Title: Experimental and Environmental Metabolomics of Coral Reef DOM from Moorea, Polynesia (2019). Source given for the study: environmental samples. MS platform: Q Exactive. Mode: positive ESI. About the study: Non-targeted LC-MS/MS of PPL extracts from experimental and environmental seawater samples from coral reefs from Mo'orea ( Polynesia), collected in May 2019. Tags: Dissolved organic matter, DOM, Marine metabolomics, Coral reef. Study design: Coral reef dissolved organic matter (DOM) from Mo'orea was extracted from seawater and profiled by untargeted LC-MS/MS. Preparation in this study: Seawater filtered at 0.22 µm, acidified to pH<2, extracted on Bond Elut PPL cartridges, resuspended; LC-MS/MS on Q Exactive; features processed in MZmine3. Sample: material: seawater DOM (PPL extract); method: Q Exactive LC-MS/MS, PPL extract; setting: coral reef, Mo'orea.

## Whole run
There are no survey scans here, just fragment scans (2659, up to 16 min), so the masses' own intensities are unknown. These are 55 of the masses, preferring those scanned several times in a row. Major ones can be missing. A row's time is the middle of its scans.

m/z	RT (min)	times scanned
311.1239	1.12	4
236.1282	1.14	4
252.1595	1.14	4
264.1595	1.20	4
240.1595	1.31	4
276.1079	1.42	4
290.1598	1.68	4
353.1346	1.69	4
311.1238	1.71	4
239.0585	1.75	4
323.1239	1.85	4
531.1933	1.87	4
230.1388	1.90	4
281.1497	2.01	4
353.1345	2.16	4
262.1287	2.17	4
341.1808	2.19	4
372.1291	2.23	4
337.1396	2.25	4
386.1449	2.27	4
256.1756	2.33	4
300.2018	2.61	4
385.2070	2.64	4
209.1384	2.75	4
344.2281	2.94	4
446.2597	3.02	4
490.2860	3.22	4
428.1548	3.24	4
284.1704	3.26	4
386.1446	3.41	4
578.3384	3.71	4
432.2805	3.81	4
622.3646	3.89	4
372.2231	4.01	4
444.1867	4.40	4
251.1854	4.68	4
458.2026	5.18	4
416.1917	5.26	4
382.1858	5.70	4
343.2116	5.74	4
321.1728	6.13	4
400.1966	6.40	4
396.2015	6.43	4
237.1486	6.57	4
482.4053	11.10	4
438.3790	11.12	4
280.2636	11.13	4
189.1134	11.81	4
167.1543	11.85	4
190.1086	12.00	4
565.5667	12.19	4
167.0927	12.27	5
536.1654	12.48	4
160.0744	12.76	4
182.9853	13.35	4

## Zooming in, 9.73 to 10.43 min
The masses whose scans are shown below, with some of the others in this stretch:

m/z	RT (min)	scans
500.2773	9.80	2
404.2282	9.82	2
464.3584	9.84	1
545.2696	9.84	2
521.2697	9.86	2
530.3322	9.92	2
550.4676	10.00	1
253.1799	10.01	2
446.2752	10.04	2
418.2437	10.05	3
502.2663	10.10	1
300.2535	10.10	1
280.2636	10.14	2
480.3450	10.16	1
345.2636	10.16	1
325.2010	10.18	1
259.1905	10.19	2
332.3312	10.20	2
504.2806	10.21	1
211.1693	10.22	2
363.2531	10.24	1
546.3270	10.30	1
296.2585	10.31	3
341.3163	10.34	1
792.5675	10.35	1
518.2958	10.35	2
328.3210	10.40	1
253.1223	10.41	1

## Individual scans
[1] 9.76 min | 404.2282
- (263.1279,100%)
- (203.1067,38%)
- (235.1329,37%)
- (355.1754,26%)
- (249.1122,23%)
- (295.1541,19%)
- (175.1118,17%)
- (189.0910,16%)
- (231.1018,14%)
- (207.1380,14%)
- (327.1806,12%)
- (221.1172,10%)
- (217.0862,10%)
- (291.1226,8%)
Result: C19H34NO8+; most likely C19H30O8 as [M+NH4]+. No structure assigned. Much of the strong signal is not assigned to this ion.

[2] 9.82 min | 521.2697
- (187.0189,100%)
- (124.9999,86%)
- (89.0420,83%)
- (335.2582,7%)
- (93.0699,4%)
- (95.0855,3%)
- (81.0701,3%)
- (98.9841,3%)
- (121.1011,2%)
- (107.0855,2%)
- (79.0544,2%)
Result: Formula candidates: C25H46O7PS+ 0.08.

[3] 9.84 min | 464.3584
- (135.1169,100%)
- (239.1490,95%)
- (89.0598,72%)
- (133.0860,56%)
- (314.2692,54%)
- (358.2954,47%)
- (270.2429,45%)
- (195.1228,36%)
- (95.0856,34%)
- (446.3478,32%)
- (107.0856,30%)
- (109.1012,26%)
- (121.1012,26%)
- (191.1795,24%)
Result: Composition C24H50NO7+; not identified further.
Fragment ions:
  446.3478: C24H48NO6+ (loss of H2O)
  358.2954: C20H40NO4+
  314.2692: C18H36NO3+
  270.2429: C16H32NO2+
  239.1490: C10H23O6+
  195.1228: C8H19O5+
  191.1795: C14H23+
  135.1169: C10H15+
  121.1012: C9H13+
  109.1012: C8H13+
  107.0856: C8H11+
  95.0856: C7H11+

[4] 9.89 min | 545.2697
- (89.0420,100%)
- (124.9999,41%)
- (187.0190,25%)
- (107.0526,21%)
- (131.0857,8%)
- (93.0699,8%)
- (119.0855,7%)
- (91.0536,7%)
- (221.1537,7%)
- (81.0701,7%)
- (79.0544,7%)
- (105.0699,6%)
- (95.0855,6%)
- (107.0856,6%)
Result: Fragments with one fitting formula: 131.0857 C10H11+, 119.0855 C9H11+, 107.0856 C8H11+, 105.0699 C8H9+, 95.0855 C7H11+, 93.0699 C7H9+, 81.0701 C6H9+, 79.0544 C6H7+. Formula candidates: C27H46O7PS+ 0.11.

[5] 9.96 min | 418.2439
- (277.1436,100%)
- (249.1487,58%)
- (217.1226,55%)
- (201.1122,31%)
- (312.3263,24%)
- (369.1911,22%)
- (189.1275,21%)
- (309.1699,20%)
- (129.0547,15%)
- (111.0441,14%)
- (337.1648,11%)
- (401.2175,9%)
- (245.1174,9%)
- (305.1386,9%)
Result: C20H36NO8+; most likely C20H32O8 as [M+NH4]+. No structure assigned.
Fragment ions:
  401.2175: C20H33O8+ (loss of NH3)
  369.1911: C19H29O7+
  337.1648: C18H25O6+
  309.1699: C17H25O5+
  305.1386: C17H21O5+
  217.1226: C14H17O2+
  201.1122: C10H17O4+
  189.1275: C13H17O+
  129.0547: C6H9O3+
  111.0441: C6H7O2+

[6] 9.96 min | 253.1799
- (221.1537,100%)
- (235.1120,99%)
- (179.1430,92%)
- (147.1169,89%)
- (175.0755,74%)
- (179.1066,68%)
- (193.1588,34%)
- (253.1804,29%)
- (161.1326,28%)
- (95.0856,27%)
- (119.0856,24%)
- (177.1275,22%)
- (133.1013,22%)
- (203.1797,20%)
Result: C15H25O3+; most likely C15H24O3 as [M+H]+. No structure assigned.
Fragment ions:
  253.1804: precursor
  221.1537: C14H21O2+ (loss of CH4O)
  193.1588: C13H21O+ (loss of C2H4O2)
  179.1430: C12H19O+ (loss of C3H6O2)
  179.1066: C11H15O2+ (loss of C4H10O)
  177.1275: C12H17O+ (loss of C3H8O2)
  161.1326: C12H17+ (loss of C3H8O3)
  147.1169: C11H15+
  133.1013: C10H13+
  119.0856: C9H11+
  95.0856: C7H11+

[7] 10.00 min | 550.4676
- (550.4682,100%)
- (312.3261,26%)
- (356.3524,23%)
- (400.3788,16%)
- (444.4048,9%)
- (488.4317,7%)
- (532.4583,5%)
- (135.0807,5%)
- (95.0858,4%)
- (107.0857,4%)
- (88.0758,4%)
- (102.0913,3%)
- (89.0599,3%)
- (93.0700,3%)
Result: Ion C30H64NO7+; neutral C30H63NO7, RDBE 0; structure open.
Fragment ions:
  550.4682: precursor
  532.4583: C30H62NO6+ (loss of H2O)
  488.4317: C28H58NO5+ (loss of C2H6O2)
  444.4048: C26H54NO4+
  400.3788: C24H50NO3+
  356.3524: C22H46NO2+
  312.3261: C20H42NO+
  135.0807: C9H11O+
  107.0857: C8H11+
  102.0913: C5H12NO+
  95.0858: C7H11+
  93.0700: C7H9+
  88.0758: C4H10NO+

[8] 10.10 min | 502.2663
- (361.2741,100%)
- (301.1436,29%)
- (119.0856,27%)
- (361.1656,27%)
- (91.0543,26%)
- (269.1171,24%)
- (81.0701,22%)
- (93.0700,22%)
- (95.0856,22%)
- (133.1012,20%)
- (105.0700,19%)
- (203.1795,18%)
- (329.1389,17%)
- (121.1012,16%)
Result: Best ion formula, uncertain: C24H40NO10+. A better scan would help confirm this.
Fragment ions:
  361.2741: C23H37O3+
  269.1171: C17H17O3+
  203.1795: C15H23+
  133.1012: C10H13+
  121.1012: C9H13+
  119.0856: C9H11+
  105.0700: C8H9+
  95.0856: C7H11+
  93.0700: C7H9+
  91.0543: C7H7+
  81.0701: C6H9+

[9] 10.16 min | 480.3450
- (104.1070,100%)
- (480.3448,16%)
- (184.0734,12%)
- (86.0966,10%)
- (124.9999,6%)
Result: Composition C24H51NO6P+; not identified further. Likely class: Glycerophospholipids.
Fragment ions:
  480.3448: precursor
  184.0734: C5H15NO4P+
  124.9999: C2H6O4P+
  104.1070: C5H14NO+
  86.0966: C5H12N+

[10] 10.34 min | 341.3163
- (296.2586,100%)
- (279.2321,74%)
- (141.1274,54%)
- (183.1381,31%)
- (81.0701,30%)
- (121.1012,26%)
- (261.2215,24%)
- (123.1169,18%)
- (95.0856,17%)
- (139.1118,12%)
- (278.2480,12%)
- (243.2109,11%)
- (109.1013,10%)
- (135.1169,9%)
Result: Composition C20H41N2O2+; not identified further. Another ion of the same compound would help confirm this.
Fragment ions:
  296.2586: C18H34NO2+ (loss of C2H7N)
  278.2480: C18H32NO+
  183.1381: C11H19O2+
  141.1274: C9H17O+
  139.1118: C9H15O+
  135.1169: C10H15+
  123.1169: C9H15+
  121.1012: C9H13+
  109.1013: C8H13+
  95.0856: C7H11+
  81.0701: C6H9+

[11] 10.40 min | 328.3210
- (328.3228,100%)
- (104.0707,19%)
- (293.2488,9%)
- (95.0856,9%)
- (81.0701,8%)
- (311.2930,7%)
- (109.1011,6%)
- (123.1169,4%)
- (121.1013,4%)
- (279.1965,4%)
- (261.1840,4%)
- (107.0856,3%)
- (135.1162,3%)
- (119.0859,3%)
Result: Composition C20H42NO2+; not identified further.
Fragment ions:
  328.3228: precursor
  135.1162: C10H15+
  123.1169: C9H15+
  121.1013: C9H13+
  119.0859: C9H11+
  109.1011: C8H13+
  107.0856: C8H11+
  95.0856: C7H11+
  81.0701: C6H9+

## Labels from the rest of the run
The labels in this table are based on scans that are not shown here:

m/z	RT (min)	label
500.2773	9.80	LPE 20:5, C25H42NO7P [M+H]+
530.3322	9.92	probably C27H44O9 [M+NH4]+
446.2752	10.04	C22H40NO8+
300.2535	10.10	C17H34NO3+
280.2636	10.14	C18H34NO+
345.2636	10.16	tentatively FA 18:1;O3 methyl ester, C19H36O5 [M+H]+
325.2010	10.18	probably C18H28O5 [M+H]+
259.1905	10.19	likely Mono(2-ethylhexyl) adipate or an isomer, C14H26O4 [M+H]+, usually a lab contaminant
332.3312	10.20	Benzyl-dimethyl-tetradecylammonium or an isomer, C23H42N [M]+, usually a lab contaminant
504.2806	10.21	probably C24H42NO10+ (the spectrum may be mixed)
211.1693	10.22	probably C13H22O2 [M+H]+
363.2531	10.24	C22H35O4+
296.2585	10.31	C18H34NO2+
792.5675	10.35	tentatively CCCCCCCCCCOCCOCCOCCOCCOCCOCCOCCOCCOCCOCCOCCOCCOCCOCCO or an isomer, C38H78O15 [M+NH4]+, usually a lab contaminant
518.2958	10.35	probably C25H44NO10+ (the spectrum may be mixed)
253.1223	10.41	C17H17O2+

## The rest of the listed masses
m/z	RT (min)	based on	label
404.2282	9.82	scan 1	probably C19H30O8 [M+NH4]+ (the spectrum may be mixed)
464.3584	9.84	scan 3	C24H50NO7+
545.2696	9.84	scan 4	unknown
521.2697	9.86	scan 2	unknown
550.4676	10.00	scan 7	C30H64NO7+
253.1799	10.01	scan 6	probably C15H24O3 [M+H]+
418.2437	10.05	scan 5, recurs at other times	probably C20H32O8 [M+NH4]+ (perhaps background, or a peak's tail)
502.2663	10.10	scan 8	tentatively C24H40NO10+
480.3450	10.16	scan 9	C24H51NO6P+
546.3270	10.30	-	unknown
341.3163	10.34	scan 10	probably C20H41N2O2+
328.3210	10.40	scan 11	C20H42NO2+